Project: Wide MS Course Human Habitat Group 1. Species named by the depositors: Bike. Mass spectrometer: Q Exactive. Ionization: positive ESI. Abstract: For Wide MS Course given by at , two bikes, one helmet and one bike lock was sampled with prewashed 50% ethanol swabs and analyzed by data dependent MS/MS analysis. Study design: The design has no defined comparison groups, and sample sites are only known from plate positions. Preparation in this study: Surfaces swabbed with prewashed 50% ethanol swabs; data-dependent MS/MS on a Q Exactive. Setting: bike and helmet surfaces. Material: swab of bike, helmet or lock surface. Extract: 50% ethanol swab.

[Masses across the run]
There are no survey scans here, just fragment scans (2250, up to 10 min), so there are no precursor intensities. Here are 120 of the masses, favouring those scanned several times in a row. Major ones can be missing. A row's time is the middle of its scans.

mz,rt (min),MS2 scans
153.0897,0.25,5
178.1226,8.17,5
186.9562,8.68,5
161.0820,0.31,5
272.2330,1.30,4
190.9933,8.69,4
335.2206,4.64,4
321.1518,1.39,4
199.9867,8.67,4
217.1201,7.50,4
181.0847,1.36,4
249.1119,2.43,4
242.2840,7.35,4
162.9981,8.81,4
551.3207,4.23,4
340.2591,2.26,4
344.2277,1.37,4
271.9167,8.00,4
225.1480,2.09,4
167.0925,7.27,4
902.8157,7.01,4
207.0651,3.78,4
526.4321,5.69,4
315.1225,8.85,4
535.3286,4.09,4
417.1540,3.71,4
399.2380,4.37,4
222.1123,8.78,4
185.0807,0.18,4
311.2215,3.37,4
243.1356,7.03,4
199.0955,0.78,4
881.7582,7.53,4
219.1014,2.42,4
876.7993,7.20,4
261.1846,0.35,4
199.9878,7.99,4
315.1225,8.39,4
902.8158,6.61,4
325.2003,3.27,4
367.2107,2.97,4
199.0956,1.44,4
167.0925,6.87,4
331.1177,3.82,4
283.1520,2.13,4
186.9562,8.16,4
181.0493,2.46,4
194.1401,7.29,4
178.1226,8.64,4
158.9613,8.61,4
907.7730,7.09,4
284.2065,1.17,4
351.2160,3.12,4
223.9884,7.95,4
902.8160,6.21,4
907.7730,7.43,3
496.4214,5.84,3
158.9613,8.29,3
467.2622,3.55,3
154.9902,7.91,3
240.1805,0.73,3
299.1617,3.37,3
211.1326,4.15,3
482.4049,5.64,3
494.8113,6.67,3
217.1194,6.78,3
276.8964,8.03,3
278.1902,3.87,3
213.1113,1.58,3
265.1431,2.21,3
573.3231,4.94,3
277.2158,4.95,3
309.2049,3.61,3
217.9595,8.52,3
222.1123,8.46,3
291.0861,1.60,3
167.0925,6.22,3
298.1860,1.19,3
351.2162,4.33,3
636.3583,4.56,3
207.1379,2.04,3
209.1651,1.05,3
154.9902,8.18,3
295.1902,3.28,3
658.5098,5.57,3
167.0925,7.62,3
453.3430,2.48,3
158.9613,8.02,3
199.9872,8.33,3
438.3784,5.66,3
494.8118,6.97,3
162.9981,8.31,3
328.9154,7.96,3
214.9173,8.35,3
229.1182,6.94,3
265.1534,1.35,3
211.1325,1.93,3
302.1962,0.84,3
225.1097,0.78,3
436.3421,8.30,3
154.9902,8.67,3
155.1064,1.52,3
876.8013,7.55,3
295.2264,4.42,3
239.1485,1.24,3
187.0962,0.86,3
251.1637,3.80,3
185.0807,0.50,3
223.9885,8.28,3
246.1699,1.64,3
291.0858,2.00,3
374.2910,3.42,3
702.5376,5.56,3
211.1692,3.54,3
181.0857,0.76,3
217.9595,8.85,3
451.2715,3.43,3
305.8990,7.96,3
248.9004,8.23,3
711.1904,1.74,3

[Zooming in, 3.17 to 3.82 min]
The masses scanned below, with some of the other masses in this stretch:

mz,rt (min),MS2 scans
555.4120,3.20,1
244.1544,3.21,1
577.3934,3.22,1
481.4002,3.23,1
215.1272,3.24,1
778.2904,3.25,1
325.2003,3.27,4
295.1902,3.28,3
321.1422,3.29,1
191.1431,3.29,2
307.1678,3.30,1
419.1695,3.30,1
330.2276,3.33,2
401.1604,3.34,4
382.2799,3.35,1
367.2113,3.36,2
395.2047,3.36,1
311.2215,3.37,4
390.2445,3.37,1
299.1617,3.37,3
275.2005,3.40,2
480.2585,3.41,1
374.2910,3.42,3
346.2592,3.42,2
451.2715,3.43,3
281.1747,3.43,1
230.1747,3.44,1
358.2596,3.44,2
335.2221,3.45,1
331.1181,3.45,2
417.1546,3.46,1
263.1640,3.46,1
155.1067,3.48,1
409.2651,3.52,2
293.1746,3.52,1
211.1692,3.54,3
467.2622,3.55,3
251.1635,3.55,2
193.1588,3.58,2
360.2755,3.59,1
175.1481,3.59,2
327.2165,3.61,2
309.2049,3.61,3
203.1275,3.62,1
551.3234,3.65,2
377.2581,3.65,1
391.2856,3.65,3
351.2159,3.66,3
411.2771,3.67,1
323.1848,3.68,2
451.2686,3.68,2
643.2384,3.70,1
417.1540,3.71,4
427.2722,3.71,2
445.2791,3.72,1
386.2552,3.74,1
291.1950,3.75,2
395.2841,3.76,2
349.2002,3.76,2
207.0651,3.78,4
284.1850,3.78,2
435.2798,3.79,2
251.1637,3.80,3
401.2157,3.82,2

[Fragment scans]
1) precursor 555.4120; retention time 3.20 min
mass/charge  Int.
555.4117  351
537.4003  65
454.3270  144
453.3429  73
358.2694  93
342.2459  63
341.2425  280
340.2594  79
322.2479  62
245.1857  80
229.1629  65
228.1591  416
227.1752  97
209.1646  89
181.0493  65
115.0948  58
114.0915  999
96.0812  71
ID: Likely formula C29H54N4O6 ([M+H]+, ion C29H55N4O6+). Estimated probability 0.90.
Peak assignments: m/z 96.0812 C6H10N+ | m/z 114.0915 C6H12NO+ | m/z 181.0493 C9H9O4+ | m/z 209.1646 C12H21N2O+ | m/z 227.1752 C12H23N2O2+ | m/z 228.1591 C12H22NO3+ | m/z 245.1857 C12H25N2O3+ | m/z 322.2479 C18H32N3O2+ | m/z 340.2594 C18H34N3O3+ | m/z 341.2425 C18H33N2O4+ | m/z 358.2694 C18H36N3O4+ | m/z 453.3429 C24H45N4O4+ | m/z 454.3270 C24H44N3O5+ | m/z 537.4003 C29H53N4O5+ loss of H2O | m/z 555.4117 C29H55N4O6+ precursor
Ranked candidates for C29H54N4O6 [M+H]+: CCCCC(=O)NCCCCCC(=O)NCCCCCC(=O)NCCCCCC(=O)NCCCCCC(=O)O (in silico): 16% | none of these: 84%

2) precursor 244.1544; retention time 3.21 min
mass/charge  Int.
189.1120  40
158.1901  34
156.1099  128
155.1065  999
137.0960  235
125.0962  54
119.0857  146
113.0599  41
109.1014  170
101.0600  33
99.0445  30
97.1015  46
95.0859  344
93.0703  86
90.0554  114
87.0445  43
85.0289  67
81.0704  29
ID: The ion is C12H22NO4+. Estimated probability 1.00.
Peak assignments: m/z 85.0289 C4H5O2+ | m/z 87.0445 C4H7O2+ | m/z 90.0554 C3H8NO2+ | m/z 93.0703 C7H9+ | m/z 95.0859 C7H11+ | m/z 97.1015 C7H13+ | m/z 109.1014 C8H13+ | m/z 113.0599 C6H9O2+ | m/z 119.0857 C9H11+ | m/z 125.0962 C8H13O+ | m/z 137.0960 C9H13O+ | m/z 155.1065 C9H15O2+ loss of C3H7NO2 | m/z 189.1120 C9H17O4+ loss of C3H5N

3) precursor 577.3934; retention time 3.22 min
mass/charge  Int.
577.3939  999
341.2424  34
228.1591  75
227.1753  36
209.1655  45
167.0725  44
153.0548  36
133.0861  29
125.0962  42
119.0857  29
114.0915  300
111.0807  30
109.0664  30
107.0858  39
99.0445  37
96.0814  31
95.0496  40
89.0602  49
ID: Appears at about the same time as scan 1, and the two masses fit one molecule, C29H54N4O6, as [M+H]+ there and [M+Na]+ here. That would make the ion C29H54N4NaO6+.
Peak assignments: m/z 95.0496 C6H7O+ | m/z 96.0814 C6H10N+ | m/z 99.0445 C5H7O2+ | m/z 107.0858 C8H11+ | m/z 111.0807 C7H11O+ | m/z 114.0915 C6H12NO+ | m/z 119.0857 C9H11+ | m/z 125.0962 C8H13O+ | m/z 153.0548 C8H9O3+ | m/z 167.0725 C12H9N+• | m/z 209.1655 C12H21N2O+ | m/z 227.1753 C12H23N2O2+ | m/z 228.1591 C12H22NO3+ | m/z 577.3939 C29H54N4NaO6+ precursor

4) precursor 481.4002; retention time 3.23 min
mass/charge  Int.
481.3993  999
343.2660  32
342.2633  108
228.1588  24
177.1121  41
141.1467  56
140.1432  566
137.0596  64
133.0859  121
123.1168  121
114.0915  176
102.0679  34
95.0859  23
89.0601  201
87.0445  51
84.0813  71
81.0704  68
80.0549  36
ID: Likely formula C28H52N2O4 ([M+H]+, ion C28H53N2O4+). Estimated probability 0.96.
Peak assignments: m/z 81.0704 C6H9+ | m/z 84.0813 C5H10N+ | m/z 87.0445 C4H7O2+ | m/z 114.0915 C6H12NO+ | m/z 123.1168 C9H15+ | m/z 137.0596 C8H9O2+ | m/z 140.1432 C9H18N+ | m/z 228.1588 C12H22NO3+ | m/z 342.2633 C19H36NO4+ | m/z 481.3993 C28H53N2O4+ precursor
Ranked candidates for C28H52N2O4 [M+H]+: Bis(2,2,6,6-tetramethyl-4-piperidyl)sebacate, CC1(C)CC(OC(=O)CCCCCCCCC(=O)OC2CC(C)(C)NC(C)(C)C2)CC(C)(C)N1: 16% | CC1(C)CC(OC(=O)C(CCCCCCCC(=O)O)C2CC(C)(C)NC(C)(C)C2)CC(C)(C)N1: 4% | bis(2,2,4,6-tetramethylpiperidin-4-yl) decanedioate, CC1CC(C)(OC(=O)CCCCCCCCC(=O)OC2(C)CC(C)NC(C)(C)C2)CC(C)(C)N1: 3% | bis(2,2,6,6-tetramethylpiperidin-3-yl) decanedioate, CC1(C)CCC(OC(=O)CCCCCCCCC(=O)OC2CCC(C)(C)NC2(C)C)C(C)(C)N1: 3% | none of these: 74%

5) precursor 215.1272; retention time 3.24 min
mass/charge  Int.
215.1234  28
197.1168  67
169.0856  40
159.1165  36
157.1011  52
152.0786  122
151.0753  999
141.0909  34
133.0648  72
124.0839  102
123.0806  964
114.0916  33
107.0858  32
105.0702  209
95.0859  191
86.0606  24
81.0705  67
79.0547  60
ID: The ion is C11H19O4+. Estimated probability 1.00.
Peak assignments: m/z 79.0547 C6H7+ | m/z 81.0705 C6H9+ | m/z 95.0859 C7H11+ | m/z 105.0702 C8H9+ | m/z 133.0648 C9H9O+ | m/z 151.0753 C9H11O2+ | m/z 197.1168 C11H17O3+ loss of H2O

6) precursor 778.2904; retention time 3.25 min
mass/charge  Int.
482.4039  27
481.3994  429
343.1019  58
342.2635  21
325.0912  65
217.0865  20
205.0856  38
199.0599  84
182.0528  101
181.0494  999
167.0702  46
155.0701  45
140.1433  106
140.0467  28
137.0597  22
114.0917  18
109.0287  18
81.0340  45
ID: Likely formula C37H44O17 ([M+NH4]+, ion C37H48NO17+). Estimated probability 0.97.
Peak assignments: m/z 81.0340 C5H5O+ | m/z 155.0701 C8H11O3+ | m/z 167.0702 C9H11O3+ | m/z 181.0494 C9H9O4+ | m/z 199.0599 C9H11O5+ | m/z 325.0912 C15H17O8+ | m/z 343.1019 C15H19O9+
Ranked candidates for C37H44O17 [M+NH4]+: COc1cc(C(=O)OCC2OC(Oc3c(OC)cc(C4OCC5C(c6cc(OC)c(O)c(OC)c6)OCC45)cc3OC)C(O)C(O)C2O)cc(OC)c1O (in silico): 12% | none of these: 88%

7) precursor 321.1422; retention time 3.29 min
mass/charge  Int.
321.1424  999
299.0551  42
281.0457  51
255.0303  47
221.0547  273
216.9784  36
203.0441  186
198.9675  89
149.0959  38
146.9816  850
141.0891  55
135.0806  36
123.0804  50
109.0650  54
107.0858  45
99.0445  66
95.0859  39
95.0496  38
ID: Likely Bis(2-butoxyethyl) hydrogen phosphate, CCCCOCCOP(=O)(O)OCCOCCCC (C12H27O6P, [M+Na]+). Estimated probability 0.71.
Peak assignments: m/z 95.0496 C6H7O+ | m/z 95.0859 C7H11+ | m/z 99.0445 C5H7O2+ | m/z 107.0858 C8H11+ | m/z 109.0650 C7H9O+ | m/z 141.0891 C6H14NaO2+ | m/z 146.9816 C2H5NaO4P+ | m/z 149.0959 C10H13O+ | m/z 203.0441 C6H13NaO4P+ | m/z 221.0547 C6H15NaO5P+ | m/z 321.1424 C12H27NaO6P+ precursor
Ranked candidates for C12H27O6P [M+Na]+: Bis(2-butoxyethyl) hydrogen phosphate, CCCCOCCOP(=O)(O)OCCOCCCC: 71% | none of these: 29%

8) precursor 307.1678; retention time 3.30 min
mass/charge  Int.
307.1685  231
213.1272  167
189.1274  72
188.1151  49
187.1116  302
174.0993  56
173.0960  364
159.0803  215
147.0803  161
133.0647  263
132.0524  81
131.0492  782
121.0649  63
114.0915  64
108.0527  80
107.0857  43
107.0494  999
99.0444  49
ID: The ion is C21H23O2+. Estimated probability 0.98.
Peak assignments: m/z 99.0444 C5H7O2+ | m/z 107.0494 C7H7O+ | m/z 107.0857 C8H11+ | m/z 121.0649 C8H9O+ | m/z 131.0492 C9H7O+ | m/z 133.0647 C9H9O+ | m/z 147.0803 C10H11O+ | m/z 159.0803 C11H11O+ | m/z 173.0960 C12H13O+ | m/z 187.1116 C13H15O+ | m/z 189.1274 C13H17O+ | m/z 213.1272 C15H17O+ loss of C6H6O | m/z 307.1685 C21H23O2+ precursor

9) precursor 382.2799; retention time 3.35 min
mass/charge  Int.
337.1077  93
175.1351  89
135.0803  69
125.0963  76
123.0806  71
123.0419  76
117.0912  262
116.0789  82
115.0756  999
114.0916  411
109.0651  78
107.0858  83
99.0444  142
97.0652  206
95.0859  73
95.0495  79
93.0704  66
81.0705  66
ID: The ion is C18H40NO7+. Estimated probability 0.96.
Peak assignments: m/z 81.0705 C6H9+ | m/z 93.0704 C7H9+ | m/z 95.0495 C6H7O+ | m/z 95.0859 C7H11+ | m/z 97.0652 C6H9O+ | m/z 99.0444 C5H7O2+ | m/z 107.0858 C8H11+ | m/z 109.0651 C7H9O+ | m/z 115.0756 C6H11O2+ | m/z 117.0912 C6H13O2+ | m/z 125.0963 C8H13O+

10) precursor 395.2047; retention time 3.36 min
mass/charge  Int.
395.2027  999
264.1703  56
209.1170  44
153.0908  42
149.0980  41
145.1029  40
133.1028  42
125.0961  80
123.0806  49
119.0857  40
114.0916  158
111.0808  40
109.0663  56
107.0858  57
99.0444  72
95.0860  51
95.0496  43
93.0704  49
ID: Low-mass fragments fit 125.0961 C8H13O+, 119.0857 C9H11+, 114.0916 C6H12NO+, 111.0808 C7H11O+, 107.0858 C8H11+, 99.0444 C5H7O2+, 95.0860 C7H11+, 95.0496 C6H7O+, 93.0704 C7H9+.

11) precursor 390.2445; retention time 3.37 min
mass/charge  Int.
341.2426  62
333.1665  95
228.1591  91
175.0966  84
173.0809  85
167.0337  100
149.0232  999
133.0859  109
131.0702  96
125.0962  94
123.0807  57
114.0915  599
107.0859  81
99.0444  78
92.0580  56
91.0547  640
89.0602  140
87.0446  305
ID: Low-mass fragments fit 133.0859 C6H13O3+, 131.0702 C6H11O3+, 125.0962 C8H13O+, 114.0915 C6H12NO+, 107.0859 C8H11+, 99.0444 C5H7O2+, 91.0547 C7H7+, 89.0602 C4H9O2+, 87.0446 C4H7O2+. Often a marker: 91.0547 (benzyl or tropylium); isomers are possible.

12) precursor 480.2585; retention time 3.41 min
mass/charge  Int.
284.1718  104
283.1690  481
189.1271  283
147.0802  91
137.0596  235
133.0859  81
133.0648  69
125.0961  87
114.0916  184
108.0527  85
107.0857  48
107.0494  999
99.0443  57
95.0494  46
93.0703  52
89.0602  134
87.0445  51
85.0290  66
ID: Likely OCC1OC(OC(CCCCc2ccc(O)cc2)CCc2ccc(O)cc2)C(O)C(O)C1O or a close isomer (C25H34O8, [M+NH4]+). Estimated probability 0.76. Class: Diarylheptanoids.
Peak assignments: m/z 85.0290 C4H5O2+ | m/z 87.0445 C4H7O2+ | m/z 89.0602 C4H9O2+ | m/z 93.0703 C7H9+ | m/z 95.0494 C6H7O+ | m/z 99.0443 C5H7O2+ | m/z 107.0494 C7H7O+ | m/z 107.0857 C8H11+ | m/z 125.0961 C8H13O+ | m/z 133.0648 C9H9O+ | m/z 133.0859 C6H13O3+ | m/z 137.0596 C8H9O2+ | m/z 147.0802 C10H11O+ | m/z 189.1271 C13H17O+ | m/z 283.1690 C19H23O2+

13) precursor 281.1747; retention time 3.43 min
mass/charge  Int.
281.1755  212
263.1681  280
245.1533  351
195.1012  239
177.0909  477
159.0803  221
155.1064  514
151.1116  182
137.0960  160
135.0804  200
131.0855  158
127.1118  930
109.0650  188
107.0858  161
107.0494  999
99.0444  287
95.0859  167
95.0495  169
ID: Likely formula C16H24O4 ([M+H]+, ion C16H25O4+). Estimated probability 0.96.
Peak assignments: m/z 95.0495 C6H7O+ | m/z 95.0859 C7H11+ | m/z 99.0444 C5H7O2+ | m/z 107.0494 C7H7O+ | m/z 107.0858 C8H11+ | m/z 109.0650 C7H9O+ | m/z 127.1118 C8H15O+ | m/z 131.0855 C10H11+ | m/z 137.0960 C9H13O+ | m/z 151.1116 C10H15O+ | m/z 155.1064 C9H15O2+ | m/z 177.0909 C11H13O2+ | m/z 195.1012 C11H15O3+ loss of C5H10O | m/z 245.1533 C16H21O2+ loss of 2 H2O | m/z 281.1755 C16H25O4+ precursor

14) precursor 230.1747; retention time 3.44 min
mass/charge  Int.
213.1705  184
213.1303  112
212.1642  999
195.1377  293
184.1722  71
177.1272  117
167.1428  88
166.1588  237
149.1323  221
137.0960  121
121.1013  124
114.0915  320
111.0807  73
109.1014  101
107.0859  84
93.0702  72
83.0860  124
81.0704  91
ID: Likely formula C12H23NO3 ([M+H]+, ion C12H24NO3+). Estimated probability 0.94. Class: Fatty Acyls.
Peak assignments: m/z 81.0704 C6H9+ | m/z 83.0860 C6H11+ | m/z 93.0702 C7H9+ | m/z 107.0859 C8H11+ | m/z 109.1014 C8H13+ | m/z 111.0807 C7H11O+ | m/z 114.0915 C6H12NO+ | m/z 121.1013 C9H13+ | m/z 137.0960 C9H13O+ | m/z 149.1323 C11H17+ | m/z 166.1588 C11H20N+ loss of CH2O2 + H2O | m/z 167.1428 C11H19O+ loss of CH5NO2 | m/z 177.1272 C12H17O+ loss of 2 H2O + NH3 | m/z 195.1377 C12H19O2+ loss of H2O + NH3 | m/z 212.1642 C12H22NO2+ loss of H2O
Ranked candidates for C12H23NO3 [M+H]+: 12-amino-12-oxododecanoic acid, NC(=O)CCCCCCCCCCC(=O)O (in silico): 21% | none of these: 79%

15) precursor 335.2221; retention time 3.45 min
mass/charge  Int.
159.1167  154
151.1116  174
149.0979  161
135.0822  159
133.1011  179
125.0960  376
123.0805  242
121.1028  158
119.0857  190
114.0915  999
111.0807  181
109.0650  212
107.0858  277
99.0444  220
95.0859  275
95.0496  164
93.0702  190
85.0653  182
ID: Likely formula C20H30O4 ([M+H]+, ion C20H31O4+). Estimated probability 0.84.
Peak assignments: m/z 85.0653 C5H9O+ | m/z 93.0702 C7H9+ | m/z 95.0496 C6H7O+ | m/z 95.0859 C7H11+ | m/z 99.0444 C5H7O2+ | m/z 107.0858 C8H11+ | m/z 109.0650 C7H9O+ | m/z 111.0807 C7H11O+ | m/z 119.0857 C9H11+ | m/z 125.0960 C8H13O+ | m/z 133.1011 C10H13+ | m/z 151.1116 C10H15O+ | m/z 159.1167 C12H15+

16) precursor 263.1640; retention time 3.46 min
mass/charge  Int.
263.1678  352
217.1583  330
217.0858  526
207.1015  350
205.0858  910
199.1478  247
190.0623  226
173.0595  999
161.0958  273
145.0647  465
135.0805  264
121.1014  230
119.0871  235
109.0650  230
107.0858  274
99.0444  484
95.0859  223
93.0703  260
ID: Elutes with scan 13, and together they fit one molecule, C16H24O4, as [M+H]+ there and [M+H-H2O]+ here. That would make the ion C16H23O3+.
Peak assignments: m/z 93.0703 C7H9+ | m/z 95.0859 C7H11+ | m/z 99.0444 C5H7O2+ | m/z 107.0858 C8H11+ | m/z 109.0650 C7H9O+ | m/z 121.1014 C9H13+ | m/z 145.0647 C10H9O+ | m/z 161.0958 C11H13O+ | m/z 199.1478 C15H19+ loss of CH2O2 + H2O | m/z 205.0858 C12H13O3+ loss of C4H10 | m/z 207.1015 C12H15O3+ loss of C4H8 | m/z 217.1583 C15H21O+ loss of CH2O2

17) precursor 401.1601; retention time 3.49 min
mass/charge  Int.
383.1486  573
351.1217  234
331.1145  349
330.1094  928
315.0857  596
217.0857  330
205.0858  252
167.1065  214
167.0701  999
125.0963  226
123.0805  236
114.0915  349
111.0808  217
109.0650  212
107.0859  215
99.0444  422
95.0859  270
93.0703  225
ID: [M+H-H2O]+ of C22H26O8: syringaresinol, COc1cc(C2OCC3C(c4cc(OC)c(O)c(OC)c4)OCC23)cc(OC)c1O. Estimated probability 0.92.
Peak assignments: m/z 93.0703 C7H9+ | m/z 95.0859 C7H11+ | m/z 99.0444 C5H7O2+ | m/z 107.0859 C8H11+ | m/z 109.0650 C7H9O+ | m/z 111.0808 C7H11O+ | m/z 125.0963 C8H13O+ | m/z 167.0701 C9H11O3+ | m/z 167.1065 C10H15O2+ | m/z 205.0858 C12H13O3+ | m/z 217.0857 C13H13O3+ | m/z 315.0857 C17H15O6+ loss of C5H10O | m/z 330.1094 C18H18O6+• | m/z 351.1217 C21H19O5+ | m/z 383.1486 C22H23O6+ loss of H2O
Ranked candidates for C22H26O8 [M+H-H2O]+: syringaresinol, COc1cc(C2OCC3C(c4cc(OC)c(O)c(OC)c4)OCC23)cc(OC)c1O: 92% | none of these: 8%

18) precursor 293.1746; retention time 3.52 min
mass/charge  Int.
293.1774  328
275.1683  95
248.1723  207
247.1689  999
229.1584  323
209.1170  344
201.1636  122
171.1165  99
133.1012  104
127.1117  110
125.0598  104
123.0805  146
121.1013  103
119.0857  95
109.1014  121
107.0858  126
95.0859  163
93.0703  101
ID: The ion is C17H25O4+. A better scan would help confirm this. Estimated probability 0.94.
Peak assignments: m/z 93.0703 C7H9+ | m/z 95.0859 C7H11+ | m/z 107.0858 C8H11+ | m/z 109.1014 C8H13+ | m/z 119.0857 C9H11+ | m/z 121.1013 C9H13+ | m/z 125.0598 C7H9O2+ | m/z 127.1117 C8H15O+ | m/z 133.1012 C10H13+ | m/z 171.1165 C13H15+ | m/z 201.1636 C15H21+ loss of C2H4O4 | m/z 209.1170 C12H17O3+ loss of C5H8O | m/z 229.1584 C16H21O+ loss of CH2O2 + H2O | m/z 247.1689 C16H23O2+ loss of CH2O2 | m/z 293.1774 C17H25O4+ precursor

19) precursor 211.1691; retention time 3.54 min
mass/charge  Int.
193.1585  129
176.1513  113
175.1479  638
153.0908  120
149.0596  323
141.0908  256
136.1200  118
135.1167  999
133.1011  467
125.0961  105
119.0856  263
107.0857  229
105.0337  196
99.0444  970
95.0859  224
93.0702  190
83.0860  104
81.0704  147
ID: The ion is C13H23O2+. Estimated probability 1.00.
Peak assignments: m/z 81.0704 C6H9+ | m/z 83.0860 C6H11+ | m/z 93.0702 C7H9+ | m/z 95.0859 C7H11+ | m/z 99.0444 C5H7O2+ | m/z 107.0857 C8H11+ | m/z 125.0961 C8H13O+ loss of C5H10O | m/z 133.1011 C10H13+ | m/z 135.1167 C10H15+ loss of C3H8O2 | m/z 141.0908 C8H13O2+ loss of C5H10 | m/z 153.0908 C9H13O2+ loss of C4H10 | m/z 175.1479 C13H19+ loss of 2 H2O | m/z 193.1585 C13H21O+ loss of H2O

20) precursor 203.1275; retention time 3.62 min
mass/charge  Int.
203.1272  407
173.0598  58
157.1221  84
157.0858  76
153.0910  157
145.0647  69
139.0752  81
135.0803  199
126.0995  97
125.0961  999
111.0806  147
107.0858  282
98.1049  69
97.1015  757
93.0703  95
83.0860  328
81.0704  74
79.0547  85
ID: The ion is C10H19O4+. Estimated probability 1.00.
Peak assignments: m/z 79.0547 C6H7+ | m/z 81.0704 C6H9+ | m/z 83.0860 C6H11+ | m/z 93.0703 C7H9+ | m/z 97.1015 C7H13+ | m/z 107.0858 C8H11+ | m/z 111.0806 C7H11O+ loss of C3H8O3 | m/z 125.0961 C8H13O+ loss of C2H6O3 | m/z 139.0752 C8H11O2+ | m/z 153.0910 C9H13O2+ | m/z 157.0858 C8H13O3+ loss of C2H6O | m/z 157.1221 C9H17O2+ loss of CH2O2 | m/z 203.1272 C10H19O4+ precursor

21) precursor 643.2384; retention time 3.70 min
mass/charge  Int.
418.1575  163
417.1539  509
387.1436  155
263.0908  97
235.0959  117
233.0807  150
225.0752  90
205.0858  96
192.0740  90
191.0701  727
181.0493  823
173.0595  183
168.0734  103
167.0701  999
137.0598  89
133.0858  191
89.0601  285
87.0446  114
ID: Likely formula C33H38O13 ([M+H]+, ion C33H39O13+). Estimated probability 0.89.
Peak assignments: m/z 87.0446 C4H7O2+ | m/z 89.0601 C4H9O2+ | m/z 133.0858 C6H13O3+ | m/z 137.0598 C8H9O2+ | m/z 167.0701 C9H11O3+ | m/z 173.0595 C11H9O2+ | m/z 181.0493 C9H9O4+ | m/z 191.0701 C11H11O3+ | m/z 205.0858 C12H13O3+ | m/z 225.0752 C11H13O5+ | m/z 233.0807 C13H13O4+ | m/z 235.0959 C13H15O4+ | m/z 263.0908 C14H15O5+ | m/z 387.1436 C21H23O7+ | m/z 417.1539 C22H25O8+

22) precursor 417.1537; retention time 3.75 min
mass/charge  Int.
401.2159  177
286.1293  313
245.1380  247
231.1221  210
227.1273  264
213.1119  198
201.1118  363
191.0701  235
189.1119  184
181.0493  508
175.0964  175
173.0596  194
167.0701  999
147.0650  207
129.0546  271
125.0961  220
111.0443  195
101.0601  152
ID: The ion is C22H25O8+. Estimated probability 0.92.
Peak assignments: m/z 101.0601 C5H9O2+ | m/z 111.0443 C6H7O2+ | m/z 125.0961 C8H13O+ | m/z 129.0546 C6H9O3+ | m/z 147.0650 C6H11O4+ | m/z 167.0701 C9H11O3+ | m/z 173.0596 C11H9O2+ | m/z 175.0964 C8H15O4+ | m/z 181.0493 C9H9O4+ | m/z 189.1119 C9H17O4+ | m/z 191.0701 C11H11O3+ | m/z 201.1118 C10H17O4+ | m/z 213.1119 C11H17O4+ | m/z 227.1273 C12H19O4+ | m/z 231.1221 C11H19O5+

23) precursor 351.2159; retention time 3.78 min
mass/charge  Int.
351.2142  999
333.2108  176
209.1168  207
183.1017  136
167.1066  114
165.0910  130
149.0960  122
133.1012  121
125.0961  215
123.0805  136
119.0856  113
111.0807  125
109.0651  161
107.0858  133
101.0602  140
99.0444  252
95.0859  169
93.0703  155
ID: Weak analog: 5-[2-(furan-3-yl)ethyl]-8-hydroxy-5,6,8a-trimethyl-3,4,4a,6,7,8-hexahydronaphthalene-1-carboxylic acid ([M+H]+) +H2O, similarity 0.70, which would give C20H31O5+. Ranked ion formulas (unconfirmed): C20H31O5+ 0.79. Under C20H31O5+: fragments: 209.1168 C12H17O3+, 183.1017 C10H15O3+, 167.1066 C10H15O2+, 165.0910 C10H13O2+, 149.0960 C10H13O+, 133.1012 C10H13+, 125.0961 C8H13O+, 119.0856 C9H11+, 111.0807 C7H11O+, 109.0651 C7H9O+, 107.0858 C8H11+, 101.0602 C5H9O2+, 99.0444 C5H7O2+, 95.0859 C7H11+, 93.0703 C7H9+.

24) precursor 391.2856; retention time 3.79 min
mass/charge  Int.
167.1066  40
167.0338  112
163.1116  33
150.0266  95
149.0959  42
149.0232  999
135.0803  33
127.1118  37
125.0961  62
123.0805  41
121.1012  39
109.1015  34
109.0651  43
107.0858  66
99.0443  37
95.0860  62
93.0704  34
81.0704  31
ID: Tentative composition C24H39O4+. A better scan would help confirm this. Estimated probability 0.83.
Peak assignments: m/z 95.0860 C7H11+ | m/z 107.0858 C8H11+ | m/z 109.0651 C7H9O+ | m/z 125.0961 C8H13O+ | m/z 149.0232 C8H5O3+ | m/z 149.0959 C10H13O+ | m/z 167.0338 C8H7O4+ | m/z 167.1066 C10H15O2+

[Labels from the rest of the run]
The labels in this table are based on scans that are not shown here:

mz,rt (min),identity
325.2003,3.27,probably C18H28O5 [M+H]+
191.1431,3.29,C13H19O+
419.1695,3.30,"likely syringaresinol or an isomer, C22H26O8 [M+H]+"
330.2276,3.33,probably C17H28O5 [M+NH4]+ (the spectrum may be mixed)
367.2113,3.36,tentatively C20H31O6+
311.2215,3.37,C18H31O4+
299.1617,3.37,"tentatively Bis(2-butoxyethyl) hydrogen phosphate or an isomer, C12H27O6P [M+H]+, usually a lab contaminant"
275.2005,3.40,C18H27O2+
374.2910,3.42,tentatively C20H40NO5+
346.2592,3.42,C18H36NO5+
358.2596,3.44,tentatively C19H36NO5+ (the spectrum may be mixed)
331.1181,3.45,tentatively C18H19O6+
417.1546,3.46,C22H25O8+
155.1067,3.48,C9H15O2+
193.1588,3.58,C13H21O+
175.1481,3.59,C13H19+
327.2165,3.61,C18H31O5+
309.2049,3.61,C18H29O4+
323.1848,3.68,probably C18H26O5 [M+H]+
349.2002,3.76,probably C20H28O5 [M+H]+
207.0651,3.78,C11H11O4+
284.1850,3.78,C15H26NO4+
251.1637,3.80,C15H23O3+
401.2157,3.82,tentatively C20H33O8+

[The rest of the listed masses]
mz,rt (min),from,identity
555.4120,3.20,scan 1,probably C29H54N4O6 [M+H]+
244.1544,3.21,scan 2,C12H22NO4+
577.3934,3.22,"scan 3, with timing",probably [M+Na]+ of the molecule that gives 555.4120 (C29H54N4O6)
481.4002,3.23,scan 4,probably C28H52N2O4 [M+H]+
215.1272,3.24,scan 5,C11H19O4+
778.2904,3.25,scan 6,probably C37H44O17 [M+NH4]+
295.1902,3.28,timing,probably [M+H-H2O]+ of the molecule that gives 330.2276 (C17H28O5)
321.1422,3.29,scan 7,"likely Bis(2-butoxyethyl) hydrogen phosphate, C12H27O6P [M+Na]+, usually a lab contaminant"
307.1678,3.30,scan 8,C21H23O2+
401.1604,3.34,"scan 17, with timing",probably [M+H-H2O]+ of the molecule that gives 419.1695 (likely syringaresinol or an isomer)
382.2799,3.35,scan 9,C18H40NO7+
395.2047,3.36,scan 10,unknown
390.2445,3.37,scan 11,unknown
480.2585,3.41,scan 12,"likely OCC1OC(OC(CCCCc2ccc(O)cc2)CCc2ccc(O)cc2)C(O)C(O)C1O or an isomer, C25H34O8 [M+NH4]+"
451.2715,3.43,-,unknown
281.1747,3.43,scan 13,probably C16H24O4 [M+H]+
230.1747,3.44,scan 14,probably C12H23NO3 [M+H]+
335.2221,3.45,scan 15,probably C20H30O4 [M+H]+
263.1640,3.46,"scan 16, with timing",probably [M+H-H2O]+ of the molecule that gives 281.1747 (C16H24O4)
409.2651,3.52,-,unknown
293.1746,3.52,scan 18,probably C17H25O4+
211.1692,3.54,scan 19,C13H23O2+
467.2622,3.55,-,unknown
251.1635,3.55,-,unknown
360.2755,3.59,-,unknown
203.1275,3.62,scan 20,C10H19O4+
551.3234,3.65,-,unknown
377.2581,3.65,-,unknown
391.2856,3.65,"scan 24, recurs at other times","tentatively C24H39O4+ (perhaps background, or a peak's tail)"
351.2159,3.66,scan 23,unknown
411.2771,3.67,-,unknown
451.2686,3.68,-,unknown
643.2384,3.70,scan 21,probably C33H38O13 [M+H]+
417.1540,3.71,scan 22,C22H25O8+
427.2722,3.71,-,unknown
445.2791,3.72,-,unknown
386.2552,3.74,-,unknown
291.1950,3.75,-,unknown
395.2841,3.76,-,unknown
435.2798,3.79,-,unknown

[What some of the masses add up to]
- At 3.20 min, 2 masses probably come from one molecule, C29H54N4O6: 555.4120 [M+H]+ and 577.3934 [M+Na]+.
- At 3.30 min, 2 masses probably come from one molecule, likely syringaresinol or an isomer (C22H26O8): 419.1695 [M+H]+ and 401.1604 [M+H-H2O]+.
- At 3.33 min, 2 masses probably come from one molecule, C17H28O5: 330.2276 [M+NH4]+ and 295.1902 [M+H-H2O]+.
- At 3.43 min, 2 masses probably come from one molecule, C16H24O4: 281.1747 [M+H]+ and 263.1640 [M+H-H2O]+.